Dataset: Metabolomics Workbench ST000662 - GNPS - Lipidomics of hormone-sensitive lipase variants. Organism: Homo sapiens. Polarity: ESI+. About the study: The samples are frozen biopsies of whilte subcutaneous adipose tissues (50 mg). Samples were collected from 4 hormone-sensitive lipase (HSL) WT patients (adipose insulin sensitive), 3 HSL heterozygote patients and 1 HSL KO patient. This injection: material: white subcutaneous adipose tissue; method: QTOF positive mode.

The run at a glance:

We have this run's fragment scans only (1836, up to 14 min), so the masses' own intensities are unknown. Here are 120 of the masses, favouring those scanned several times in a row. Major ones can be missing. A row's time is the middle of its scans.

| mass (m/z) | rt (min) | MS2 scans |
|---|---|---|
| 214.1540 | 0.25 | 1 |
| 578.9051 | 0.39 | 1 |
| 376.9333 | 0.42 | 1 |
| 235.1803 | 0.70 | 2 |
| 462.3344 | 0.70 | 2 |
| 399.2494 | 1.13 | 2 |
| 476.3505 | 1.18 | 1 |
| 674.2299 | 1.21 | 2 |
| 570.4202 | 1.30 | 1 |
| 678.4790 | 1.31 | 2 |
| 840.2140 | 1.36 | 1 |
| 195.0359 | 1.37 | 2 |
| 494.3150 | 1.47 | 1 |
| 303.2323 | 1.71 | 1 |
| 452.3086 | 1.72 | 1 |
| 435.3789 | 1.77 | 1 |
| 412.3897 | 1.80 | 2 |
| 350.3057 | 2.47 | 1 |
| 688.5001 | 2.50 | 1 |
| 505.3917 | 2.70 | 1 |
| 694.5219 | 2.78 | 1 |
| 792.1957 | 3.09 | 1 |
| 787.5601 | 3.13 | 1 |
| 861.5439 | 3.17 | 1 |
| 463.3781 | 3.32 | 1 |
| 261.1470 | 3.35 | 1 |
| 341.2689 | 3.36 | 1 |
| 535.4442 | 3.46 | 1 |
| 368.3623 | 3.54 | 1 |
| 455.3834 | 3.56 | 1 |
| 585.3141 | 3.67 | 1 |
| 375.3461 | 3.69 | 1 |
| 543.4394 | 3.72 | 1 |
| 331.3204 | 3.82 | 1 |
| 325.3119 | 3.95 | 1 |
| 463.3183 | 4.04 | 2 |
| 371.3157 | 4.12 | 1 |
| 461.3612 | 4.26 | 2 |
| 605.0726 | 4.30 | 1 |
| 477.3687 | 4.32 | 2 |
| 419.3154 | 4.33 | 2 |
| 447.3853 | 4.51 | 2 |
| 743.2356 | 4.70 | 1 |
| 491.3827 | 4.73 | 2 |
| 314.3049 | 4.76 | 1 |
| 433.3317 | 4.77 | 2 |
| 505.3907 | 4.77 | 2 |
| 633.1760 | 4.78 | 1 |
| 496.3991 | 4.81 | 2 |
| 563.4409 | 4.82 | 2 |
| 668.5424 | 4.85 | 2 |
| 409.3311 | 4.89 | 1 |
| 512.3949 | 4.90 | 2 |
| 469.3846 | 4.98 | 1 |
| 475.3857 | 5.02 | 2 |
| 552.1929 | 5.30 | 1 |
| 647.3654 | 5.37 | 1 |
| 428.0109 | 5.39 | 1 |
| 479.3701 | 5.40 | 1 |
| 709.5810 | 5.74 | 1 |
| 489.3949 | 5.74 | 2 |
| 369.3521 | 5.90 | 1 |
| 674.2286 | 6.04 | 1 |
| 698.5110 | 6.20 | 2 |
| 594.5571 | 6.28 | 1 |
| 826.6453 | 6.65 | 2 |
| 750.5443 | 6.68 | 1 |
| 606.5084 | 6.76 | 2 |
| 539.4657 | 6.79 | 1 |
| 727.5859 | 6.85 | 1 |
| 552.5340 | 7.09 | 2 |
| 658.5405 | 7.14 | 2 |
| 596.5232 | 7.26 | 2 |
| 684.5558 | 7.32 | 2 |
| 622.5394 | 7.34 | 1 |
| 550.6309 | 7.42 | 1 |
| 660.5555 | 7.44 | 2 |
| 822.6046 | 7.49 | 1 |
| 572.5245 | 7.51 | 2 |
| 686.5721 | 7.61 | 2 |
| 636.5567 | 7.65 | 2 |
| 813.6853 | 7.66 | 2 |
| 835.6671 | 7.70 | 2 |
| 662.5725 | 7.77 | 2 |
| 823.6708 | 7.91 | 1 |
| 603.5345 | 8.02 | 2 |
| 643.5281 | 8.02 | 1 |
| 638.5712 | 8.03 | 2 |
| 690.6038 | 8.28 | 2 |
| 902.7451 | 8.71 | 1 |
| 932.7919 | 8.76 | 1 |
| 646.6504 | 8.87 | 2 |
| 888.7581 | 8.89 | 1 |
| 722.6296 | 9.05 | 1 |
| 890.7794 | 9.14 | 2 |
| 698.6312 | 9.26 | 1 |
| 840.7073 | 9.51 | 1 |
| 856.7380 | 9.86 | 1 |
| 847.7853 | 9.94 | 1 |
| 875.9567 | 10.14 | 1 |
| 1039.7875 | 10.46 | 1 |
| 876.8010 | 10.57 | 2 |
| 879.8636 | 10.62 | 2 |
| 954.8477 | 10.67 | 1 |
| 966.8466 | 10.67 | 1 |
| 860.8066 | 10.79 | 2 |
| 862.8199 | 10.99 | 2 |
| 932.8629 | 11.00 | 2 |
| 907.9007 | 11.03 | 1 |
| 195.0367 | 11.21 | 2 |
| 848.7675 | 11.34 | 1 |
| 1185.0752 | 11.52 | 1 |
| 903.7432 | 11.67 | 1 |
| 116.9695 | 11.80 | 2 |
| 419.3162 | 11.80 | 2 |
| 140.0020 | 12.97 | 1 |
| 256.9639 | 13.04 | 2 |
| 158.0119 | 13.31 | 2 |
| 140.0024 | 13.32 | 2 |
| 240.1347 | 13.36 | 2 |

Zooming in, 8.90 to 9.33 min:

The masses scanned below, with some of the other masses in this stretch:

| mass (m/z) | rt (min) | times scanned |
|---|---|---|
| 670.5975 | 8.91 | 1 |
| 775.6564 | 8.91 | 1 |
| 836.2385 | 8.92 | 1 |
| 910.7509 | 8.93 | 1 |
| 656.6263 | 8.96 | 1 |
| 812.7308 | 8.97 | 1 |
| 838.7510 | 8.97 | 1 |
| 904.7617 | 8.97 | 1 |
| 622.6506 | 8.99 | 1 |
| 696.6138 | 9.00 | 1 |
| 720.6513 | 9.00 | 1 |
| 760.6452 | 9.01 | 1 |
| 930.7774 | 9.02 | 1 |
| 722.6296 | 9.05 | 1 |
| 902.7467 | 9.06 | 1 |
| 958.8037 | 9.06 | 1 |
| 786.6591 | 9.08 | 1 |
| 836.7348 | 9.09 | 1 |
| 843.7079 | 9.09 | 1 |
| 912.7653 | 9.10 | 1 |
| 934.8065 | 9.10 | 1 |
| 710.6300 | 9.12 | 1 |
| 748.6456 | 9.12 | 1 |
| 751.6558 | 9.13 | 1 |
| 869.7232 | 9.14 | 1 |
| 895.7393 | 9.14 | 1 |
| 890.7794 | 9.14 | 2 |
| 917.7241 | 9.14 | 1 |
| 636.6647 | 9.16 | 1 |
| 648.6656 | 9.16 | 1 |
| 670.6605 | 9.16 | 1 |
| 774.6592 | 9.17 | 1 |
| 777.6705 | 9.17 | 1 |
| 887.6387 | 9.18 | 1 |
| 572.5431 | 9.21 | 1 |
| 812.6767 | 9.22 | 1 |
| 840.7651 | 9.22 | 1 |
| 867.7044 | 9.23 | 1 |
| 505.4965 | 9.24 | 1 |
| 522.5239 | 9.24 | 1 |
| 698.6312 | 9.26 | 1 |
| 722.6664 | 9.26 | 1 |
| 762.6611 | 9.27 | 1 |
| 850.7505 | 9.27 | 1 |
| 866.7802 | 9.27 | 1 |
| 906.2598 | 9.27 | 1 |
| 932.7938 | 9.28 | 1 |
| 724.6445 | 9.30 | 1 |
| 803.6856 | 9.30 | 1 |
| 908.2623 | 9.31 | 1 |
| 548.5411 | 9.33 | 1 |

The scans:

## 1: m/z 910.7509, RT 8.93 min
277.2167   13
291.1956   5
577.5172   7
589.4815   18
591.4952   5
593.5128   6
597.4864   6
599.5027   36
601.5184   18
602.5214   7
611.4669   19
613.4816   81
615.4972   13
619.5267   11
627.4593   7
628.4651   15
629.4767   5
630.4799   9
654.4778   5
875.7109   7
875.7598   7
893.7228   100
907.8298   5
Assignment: Likely formula C57H96O7 ([M+NH4]+, ion C57H100NO7+). Estimated probability 0.88.
Peak formulas, by exact mass:
  893.7228: C57H97O7+
  875.7109: C57H95O6+
  654.4778: C40H64NO6+
  629.4767: C39H65O6+
  615.4972: C39H67O5+
  613.4816: C39H65O5+
  611.4669: C39H63O5+
  601.5184: C39H69O4+
  599.5027: C39H67O4+
  597.4864: C39H65O4+
  593.5128: C37H69O5+
  589.4815: C37H65O5+
  577.5172: C37H69O4+
  291.1956: C18H27O3+
  277.2167: C18H29O2+

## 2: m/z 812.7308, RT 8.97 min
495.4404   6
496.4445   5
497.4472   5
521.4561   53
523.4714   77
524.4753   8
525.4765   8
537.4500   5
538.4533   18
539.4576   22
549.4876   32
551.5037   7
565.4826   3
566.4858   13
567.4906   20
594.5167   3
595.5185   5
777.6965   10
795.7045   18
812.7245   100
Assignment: Losses from the precursor: NH3 to 795.7045, H2O + NH3 to 777.6965. Formula: undetermined. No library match.

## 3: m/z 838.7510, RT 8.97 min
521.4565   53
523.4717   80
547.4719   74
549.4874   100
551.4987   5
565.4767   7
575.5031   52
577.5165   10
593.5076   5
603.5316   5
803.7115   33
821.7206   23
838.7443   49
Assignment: Likely formula C51H96O7 ([M+NH4]+, ion C51H100NO7+). Estimated probability 0.93.
Peak formulas, by exact mass:
  838.7443: C51H100NO7+ (precursor)
  821.7206: C51H97O7+
  803.7115: C51H95O6+
  549.4874: C35H65O4+
  523.4717: C33H63O4+
  521.4565: C33H61O4+

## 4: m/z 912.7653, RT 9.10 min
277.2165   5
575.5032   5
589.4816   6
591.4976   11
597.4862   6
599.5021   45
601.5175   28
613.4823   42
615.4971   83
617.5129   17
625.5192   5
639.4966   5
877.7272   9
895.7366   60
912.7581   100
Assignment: [M+NH4]+ of C57H98O7. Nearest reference: TG 54:6;O; the fit is partial.
Peak formulas, by exact mass:
  912.7581: C57H102NO7+ (precursor)
  895.7366: C57H99O7+
  615.4971: C39H67O5+
  613.4823: C39H65O5+
  601.5175: C39H69O4+
  277.2165: C18H29O2+

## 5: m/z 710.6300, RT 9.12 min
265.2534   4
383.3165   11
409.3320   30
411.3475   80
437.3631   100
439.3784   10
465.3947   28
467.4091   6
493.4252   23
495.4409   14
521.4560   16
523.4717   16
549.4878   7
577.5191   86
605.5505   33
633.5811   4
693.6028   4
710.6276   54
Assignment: Level 3: TG 40:1 | C43H80O6 | [M+NH4]+.
Peak formulas, by exact mass:
  710.6276: C43H84NO6+ (precursor)
  693.6028: C43H81O6+
  633.5811: C41H77O4+
  605.5505: C39H73O4+
  577.5191: C37H69O4+
  549.4878: C35H65O4+
  523.4717: C33H63O4+
  521.4560: C33H61O4+
  495.4409: C31H59O4+
  493.4252: C31H57O4+
  467.4091: C29H55O4+
  465.3947: C29H53O4+
  439.3784: C27H51O4+
  437.3631: C27H49O4+
  411.3475: C25H47O4+
  409.3320: C25H45O4+
  383.3165: C23H43O4+
  265.2534: C18H33O+

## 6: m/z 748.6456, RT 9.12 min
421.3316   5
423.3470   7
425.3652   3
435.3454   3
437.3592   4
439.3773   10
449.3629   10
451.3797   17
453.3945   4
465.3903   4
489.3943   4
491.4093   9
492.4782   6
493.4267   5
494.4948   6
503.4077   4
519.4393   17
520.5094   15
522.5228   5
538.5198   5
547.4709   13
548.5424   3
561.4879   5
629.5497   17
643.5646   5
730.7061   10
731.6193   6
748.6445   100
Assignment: Composition C46H86NO6+; not identified further. Estimated probability 0.92.
Peak formulas, by exact mass:
  748.6445: C46H86NO6+ (precursor)
  731.6193: C46H83O6+
  643.5646: C42H75O4+
  629.5497: C41H73O4+
  561.4879: C36H65O4+
  548.5424: C36H70NO2+
  547.4709: C35H63O4+
  538.5198: C34H68NO3+
  522.5228: C34H68NO2+
  520.5094: C34H66NO2+
  519.4393: C33H59O4+
  494.4948: C32H64NO2+
  493.4267: C31H57O4+
  492.4782: C32H62NO2+
  491.4093: C31H55O4+
  489.3943: C31H53O4+
  453.3945: C28H53O4+
  451.3797: C28H51O4+
  449.3629: C28H49O4+
  439.3773: C27H51O4+
  425.3652: C26H49O4+
  423.3470: C26H47O4+
  421.3316: C26H45O4+

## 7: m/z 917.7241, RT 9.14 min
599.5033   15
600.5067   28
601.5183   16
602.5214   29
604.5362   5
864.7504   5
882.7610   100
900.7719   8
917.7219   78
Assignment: Elutes with scan 4, and together they fit one molecule, C57H98O7, as [M+NH4]+ there and [M+Na]+ here. The ion is then C57H98NaO7+.

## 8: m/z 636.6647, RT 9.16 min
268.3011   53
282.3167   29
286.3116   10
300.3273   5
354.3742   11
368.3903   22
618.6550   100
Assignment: Tentatively N-[(2S,3R)-3-hydroxyoctadecan-2-yl]tetracosanamide, CCCCCCCCCCCCCCCCCCCCCCCC(=O)NC(C)C(O)CCCCCCCCCCCCCCC or a related isomer (C42H85NO2, [M+H]+). Estimated probability 0.51.
Peak formulas, by exact mass:
  618.6550: C42H84NO+
  368.3903: C24H50NO+
  354.3742: C23H48NO+
  300.3273: C19H42NO+
  286.3116: C18H40NO+
  282.3167: C19H40N+
  268.3011: C18H38N+

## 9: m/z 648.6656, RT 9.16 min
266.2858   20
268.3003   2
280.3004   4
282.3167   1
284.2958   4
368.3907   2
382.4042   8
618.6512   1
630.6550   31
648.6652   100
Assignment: Best ion formula, uncertain: C43H86NO2+. Estimated probability 0.89.
Peak formulas, by exact mass:
  648.6652: C43H86NO2+ (precursor)
  630.6550: C43H84NO+
  382.4042: C25H52NO+
  368.3907: C24H50NO+
  284.2958: C18H38NO+
  282.3167: C19H40N+
  280.3004: C19H38N+
  268.3003: C18H38N+
  266.2858: C18H36N+

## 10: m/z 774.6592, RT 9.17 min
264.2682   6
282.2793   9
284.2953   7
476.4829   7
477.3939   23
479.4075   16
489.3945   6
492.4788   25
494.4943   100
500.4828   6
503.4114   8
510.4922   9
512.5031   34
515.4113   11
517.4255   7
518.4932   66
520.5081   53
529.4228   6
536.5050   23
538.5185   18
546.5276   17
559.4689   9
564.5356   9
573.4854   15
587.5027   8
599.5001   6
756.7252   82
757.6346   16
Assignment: Best ion formula, uncertain: C48H88NO6+. Estimated probability 0.85.
Peak formulas, by exact mass:
  757.6346: C48H85O6+
  587.5027: C38H67O4+
  564.5356: C36H70NO3+
  546.5276: C36H68NO2+
  538.5185: C34H68NO3+
  536.5050: C34H66NO3+
  520.5081: C34H66NO2+
  518.4932: C34H64NO2+
  517.4255: C33H57O4+
  515.4113: C33H55O4+
  512.5031: C32H66NO3+
  510.4922: C32H64NO3+
  503.4114: C32H55O4+
  500.4828: C34H62NO+
  494.4943: C32H64NO2+
  492.4788: C32H62NO2+
  489.3945: C31H53O4+
  477.3939: C30H53O4+
  476.4829: C32H62NO+
  284.2953: C18H38NO+
  282.2793: C18H36NO+
  264.2682: C18H34N+

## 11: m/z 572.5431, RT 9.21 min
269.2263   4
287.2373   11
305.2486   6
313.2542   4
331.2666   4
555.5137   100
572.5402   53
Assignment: Formula candidates: C38H70NO2+, score 0.60. Assuming C38H70NO2+: fragment formulas: 555.5137 C38H67O2+, 313.2542 C22H33O+, 305.2486 C20H33O2+, 287.2373 C20H31O+, 269.2263 C20H29+. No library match.

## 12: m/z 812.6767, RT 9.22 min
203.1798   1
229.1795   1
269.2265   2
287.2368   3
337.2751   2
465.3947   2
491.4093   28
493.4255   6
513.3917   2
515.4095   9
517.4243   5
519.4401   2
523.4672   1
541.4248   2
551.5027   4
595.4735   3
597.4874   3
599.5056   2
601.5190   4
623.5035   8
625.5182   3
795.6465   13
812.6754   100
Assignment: triacylglycerol; TG 48:6; C51H86O6; [M+NH4]+.
Peak formulas, by exact mass:
  812.6754: C51H90NO6+ (precursor)
  625.5182: C41H69O4+
  623.5035: C41H67O4+
  601.5190: C39H69O4+
  599.5056: C39H67O4+
  597.4874: C39H65O4+
  595.4735: C39H63O4+
  551.5027: C35H67O4+
  541.4248: C35H57O4+
  519.4401: C33H59O4+
  517.4243: C33H57O4+
  515.4095: C33H55O4+
  493.4255: C31H57O4+
  491.4093: C31H55O4+
  465.3947: C29H53O4+
  337.2751: C21H37O3+
  287.2368: C20H31O+
  269.2265: C20H29+
  229.1795: C13H25O3+
  203.1798: C15H23+

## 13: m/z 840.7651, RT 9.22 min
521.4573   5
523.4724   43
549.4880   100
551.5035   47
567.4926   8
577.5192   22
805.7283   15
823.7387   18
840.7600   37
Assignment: Losses from the precursor: NH3 to 823.7387, H2O + NH3 to 805.7283. Formula: undetermined. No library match.

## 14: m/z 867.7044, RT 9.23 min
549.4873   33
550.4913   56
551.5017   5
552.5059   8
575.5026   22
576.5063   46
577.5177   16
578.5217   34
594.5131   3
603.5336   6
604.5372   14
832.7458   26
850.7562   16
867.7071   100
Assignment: Composition C53H96NaO7+; not identified further. This ion alone may not settle the call.

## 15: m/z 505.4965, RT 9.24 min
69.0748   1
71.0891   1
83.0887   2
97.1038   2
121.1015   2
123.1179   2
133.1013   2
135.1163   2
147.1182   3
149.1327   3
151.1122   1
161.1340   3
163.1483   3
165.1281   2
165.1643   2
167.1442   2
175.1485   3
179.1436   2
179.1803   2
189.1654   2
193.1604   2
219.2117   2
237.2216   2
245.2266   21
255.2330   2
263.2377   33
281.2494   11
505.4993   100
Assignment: Likely formula C34H64O2 ([M+H]+, ion C34H65O2+). Estimated probability 0.95.
Peak formulas, by exact mass:
  505.4993: C34H65O2+ (precursor)
  281.2494: C18H33O2+
  263.2377: C18H31O+
  255.2330: C16H31O2+
  245.2266: C18H29+
  237.2216: C16H29O+
  219.2117: C16H27+
  179.1803: C13H23+
  179.1436: C12H19O+
  175.1485: C13H19+
  167.1442: C11H19O+
  165.1643: C12H21+
  165.1281: C11H17O+
  163.1483: C12H19+
  151.1122: C10H15O+
  149.1327: C11H17+
  135.1163: C10H15+
  133.1013: C10H13+
  123.1179: C9H15+
  121.1015: C9H13+

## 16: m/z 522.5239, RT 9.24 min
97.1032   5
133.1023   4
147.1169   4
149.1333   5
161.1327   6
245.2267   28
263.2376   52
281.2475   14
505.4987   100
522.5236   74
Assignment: Elutes with scan 15, and together they fit one molecule, C34H64O2, as [M+H]+ there and [M+NH4]+ here. That would make the ion C34H68NO2+.
Peak formulas, by exact mass:
  522.5236: C34H68NO2+ (precursor)
  505.4987: C34H65O2+
  281.2475: C18H33O2+
  263.2376: C18H31O+
  245.2267: C18H29+
  161.1327: C12H17+
  149.1333: C11H17+
  147.1169: C11H15+
  133.1023: C10H13+

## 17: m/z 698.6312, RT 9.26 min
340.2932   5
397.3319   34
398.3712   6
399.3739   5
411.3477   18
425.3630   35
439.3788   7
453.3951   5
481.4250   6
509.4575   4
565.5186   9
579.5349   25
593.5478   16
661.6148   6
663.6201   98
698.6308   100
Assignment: Composition C42H84NO6+; not identified further. Estimated probability 0.98.
Peak formulas, by exact mass:
  698.6308: C42H84NO6+ (precursor)
  579.5349: C37H71O4+
  565.5186: C36H69O4+
  509.4575: C32H61O4+
  481.4250: C30H57O4+
  453.3951: C28H53O4+
  439.3788: C27H51O4+
  425.3630: C26H49O4+
  411.3477: C25H47O4+
  397.3319: C24H45O4+

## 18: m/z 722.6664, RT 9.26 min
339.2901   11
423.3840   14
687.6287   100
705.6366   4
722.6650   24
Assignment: Likely formula C45H84O5 ([M+NH4]+, ion C45H88NO5+). Estimated probability 0.99. Class: Glycerolipids.
Peak formulas, by exact mass:
  722.6650: C45H88NO5+ (precursor)
  687.6287: C45H83O4+
  423.3840: C27H51O3+
  339.2901: C21H39O3+

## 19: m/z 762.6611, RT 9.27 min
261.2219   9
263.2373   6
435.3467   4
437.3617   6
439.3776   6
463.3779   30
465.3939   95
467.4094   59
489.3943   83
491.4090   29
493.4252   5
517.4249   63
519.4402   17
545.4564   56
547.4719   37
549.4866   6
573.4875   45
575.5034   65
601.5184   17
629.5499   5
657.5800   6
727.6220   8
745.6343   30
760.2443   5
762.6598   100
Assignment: Lipid: TG 44:3 (C47H84O6, [M+NH4]+).
Peak formulas, by exact mass:
  762.6598: C47H88NO6+ (precursor)
  745.6343: C47H85O6+
  727.6220: C47H83O5+
  657.5800: C43H77O4+
  629.5499: C41H73O4+
  601.5184: C39H69O4+
  575.5034: C37H67O4+
  573.4875: C37H65O4+
  549.4866: C35H65O4+
  547.4719: C35H63O4+
  545.4564: C35H61O4+
  519.4402: C33H59O4+
  517.4249: C33H57O4+
  493.4252: C31H57O4+
  491.4090: C31H55O4+
  489.3943: C31H53O4+
  467.4094: C29H55O4+
  465.3939: C29H53O4+
  463.3779: C29H51O4+
  439.3776: C27H51O4+
  437.3617: C27H49O4+
  435.3467: C27H47O4+
  263.2373: C18H31O+
  261.2219: C18H29O+

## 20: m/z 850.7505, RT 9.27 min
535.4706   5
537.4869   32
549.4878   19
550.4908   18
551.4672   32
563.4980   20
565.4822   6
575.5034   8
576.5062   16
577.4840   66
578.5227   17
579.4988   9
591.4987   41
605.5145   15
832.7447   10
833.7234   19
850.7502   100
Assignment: Best ion formula, uncertain: C52H100NO7+.
Peak formulas, by exact mass:
  850.7502: C52H100NO7+ (precursor)
  833.7234: C52H97O7+
  832.7447: C52H98NO6+
  605.5145: C38H69O5+
  591.4987: C37H67O5+
  579.4988: C36H67O5+
  577.4840: C36H65O5+
  575.5034: C37H67O4+
  565.4822: C35H65O5+
  551.4672: C34H63O5+
  549.4878: C35H65O4+
  537.4869: C34H65O4+
  535.4706: C34H63O4+

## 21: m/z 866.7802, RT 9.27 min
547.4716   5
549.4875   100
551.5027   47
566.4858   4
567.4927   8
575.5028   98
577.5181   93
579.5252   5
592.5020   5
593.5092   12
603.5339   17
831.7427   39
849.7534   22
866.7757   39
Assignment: Likely formula C53H100O7 ([M+NH4]+, ion C53H104NO7+). Estimated probability 0.98. Class: Glycerolipids.
Peak formulas, by exact mass:
  866.7757: C53H104NO7+ (precursor)
  849.7534: C53H101O7+
  831.7427: C53H99O6+
  577.5181: C37H69O4+
  551.5027: C35H67O4+
  549.4875: C35H65O4+

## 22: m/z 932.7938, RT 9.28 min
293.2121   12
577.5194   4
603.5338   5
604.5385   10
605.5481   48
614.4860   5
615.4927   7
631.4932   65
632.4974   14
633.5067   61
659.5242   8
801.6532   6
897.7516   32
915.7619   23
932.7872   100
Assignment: Best ion formula, uncertain: C57H106NO8+.
Peak formulas, by exact mass:
  932.7872: C57H106NO8+ (precursor)
  915.7619: C57H103O8+
  897.7516: C57H101O7+
  659.5242: C41H71O6+
  633.5067: C39H69O6+
  631.4932: C39H67O6+
  603.5338: C39H71O4+
  577.5194: C37H69O4+
  293.2121: C18H29O3+

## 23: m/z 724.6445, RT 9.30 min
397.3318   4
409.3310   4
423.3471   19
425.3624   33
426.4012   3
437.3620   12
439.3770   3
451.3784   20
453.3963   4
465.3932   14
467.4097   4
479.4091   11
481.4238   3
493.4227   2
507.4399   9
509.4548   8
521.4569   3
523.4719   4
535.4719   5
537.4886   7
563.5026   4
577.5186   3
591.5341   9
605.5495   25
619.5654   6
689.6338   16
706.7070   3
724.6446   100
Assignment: Composition C44H86NO6+; not identified further. Estimated probability 0.97.
Peak formulas, by exact mass:
  724.6446: C44H86NO6+ (precursor)
  689.6338: C44H83NO4+•
  619.5654: C40H75O4+
  605.5495: C39H73O4+
  591.5341: C38H71O4+
  577.5186: C37H69O4+
  563.5026: C36H67O4+
  537.4886: C34H65O4+
  535.4719: C34H63O4+
  523.4719: C33H63O4+
  521.4569: C33H61O4+
  509.4548: C32H61O4+
  507.4399: C32H59O4+
  481.4238: C30H57O4+
  479.4091: C30H55O4+
  467.4097: C29H55O4+
  465.3932: C29H53O4+
  453.3963: C28H53O4+
  451.3784: C28H51O4+
  439.3770: C27H51O4+
  437.3620: C27H49O4+
  425.3624: C26H49O4+
  423.3471: C26H47O4+
  409.3310: C25H45O4+
  397.3318: C24H45O4+

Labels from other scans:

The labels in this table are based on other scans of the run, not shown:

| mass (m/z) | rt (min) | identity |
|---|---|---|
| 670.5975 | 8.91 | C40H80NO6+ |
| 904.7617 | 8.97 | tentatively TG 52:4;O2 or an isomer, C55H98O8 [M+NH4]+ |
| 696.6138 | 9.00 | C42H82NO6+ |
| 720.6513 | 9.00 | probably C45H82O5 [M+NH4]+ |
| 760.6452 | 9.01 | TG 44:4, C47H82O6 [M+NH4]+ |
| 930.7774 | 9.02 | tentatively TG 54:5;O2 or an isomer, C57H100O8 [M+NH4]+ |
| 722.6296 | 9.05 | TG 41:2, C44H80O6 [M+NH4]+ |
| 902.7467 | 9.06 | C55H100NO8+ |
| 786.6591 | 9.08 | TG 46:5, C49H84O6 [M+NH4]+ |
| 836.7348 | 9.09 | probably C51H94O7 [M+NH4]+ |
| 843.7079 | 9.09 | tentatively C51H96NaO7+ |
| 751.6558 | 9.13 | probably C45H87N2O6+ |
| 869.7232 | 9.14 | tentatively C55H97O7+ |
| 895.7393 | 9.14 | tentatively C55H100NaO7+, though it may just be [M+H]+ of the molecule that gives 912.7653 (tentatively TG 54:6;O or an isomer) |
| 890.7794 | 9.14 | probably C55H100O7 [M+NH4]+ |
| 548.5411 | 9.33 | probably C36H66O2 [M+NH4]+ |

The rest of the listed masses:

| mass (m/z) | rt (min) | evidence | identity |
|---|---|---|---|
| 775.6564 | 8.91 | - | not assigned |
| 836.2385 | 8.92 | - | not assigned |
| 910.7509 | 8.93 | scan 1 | probably C57H96O7 [M+NH4]+ |
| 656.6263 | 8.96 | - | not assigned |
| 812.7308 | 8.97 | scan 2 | not assigned |
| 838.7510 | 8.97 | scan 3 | probably C51H96O7 [M+NH4]+ |
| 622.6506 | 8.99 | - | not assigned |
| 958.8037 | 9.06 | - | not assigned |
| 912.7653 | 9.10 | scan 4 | tentatively TG 54:6;O or an isomer, C57H98O7 [M+NH4]+ |
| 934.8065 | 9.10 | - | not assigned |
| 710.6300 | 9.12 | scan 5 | TG 40:1, C43H80O6 [M+NH4]+ |
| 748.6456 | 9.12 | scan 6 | C46H86NO6+ |
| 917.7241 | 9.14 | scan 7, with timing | probably [M+Na]+ of the molecule that gives 912.7653 (tentatively TG 54:6;O or an isomer) |
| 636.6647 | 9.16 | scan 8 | tentatively N-[(2S,3R)-3-hydroxyoctadecan-2-yl]tetracosanamide or an isomer, C42H85NO2 [M+H]+ |
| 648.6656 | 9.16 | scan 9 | tentatively C43H86NO2+ |
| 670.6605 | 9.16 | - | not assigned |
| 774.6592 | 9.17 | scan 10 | tentatively C48H88NO6+ |
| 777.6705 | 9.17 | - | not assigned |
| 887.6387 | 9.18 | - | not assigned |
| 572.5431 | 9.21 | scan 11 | not assigned |
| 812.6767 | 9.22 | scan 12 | TG 48:6, C51H86O6 [M+NH4]+ |
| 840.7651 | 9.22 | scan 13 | not assigned |
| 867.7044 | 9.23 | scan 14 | probably C53H96NaO7+ |
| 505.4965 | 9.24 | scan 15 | probably C34H64O2 [M+H]+ |
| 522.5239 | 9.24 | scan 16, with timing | probably [M+NH4]+ of the molecule that gives 505.4965 (C34H64O2) |
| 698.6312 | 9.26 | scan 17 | C42H84NO6+ |
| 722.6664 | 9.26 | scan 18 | probably C45H84O5 [M+NH4]+ |
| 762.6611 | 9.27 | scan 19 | TG 44:3, C47H84O6 [M+NH4]+ |
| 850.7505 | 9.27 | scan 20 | tentatively C52H100NO7+ |
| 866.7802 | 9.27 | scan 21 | probably C53H100O7 [M+NH4]+ |
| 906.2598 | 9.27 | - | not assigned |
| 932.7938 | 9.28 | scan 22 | tentatively C57H106NO8+ |
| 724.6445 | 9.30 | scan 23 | C44H86NO6+ |
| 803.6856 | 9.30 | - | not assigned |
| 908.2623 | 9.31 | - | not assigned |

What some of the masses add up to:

- At 9.10 min, 2 masses probably come from one molecule, tentatively TG 54:6;O or an isomer (C57H98O7): 912.7653 [M+NH4]+ and 917.7241 [M+Na]+.
- At 9.24 min, 2 masses probably come from one molecule, C34H64O2: 505.4965 [M+H]+ and 522.5239 [M+NH4]+.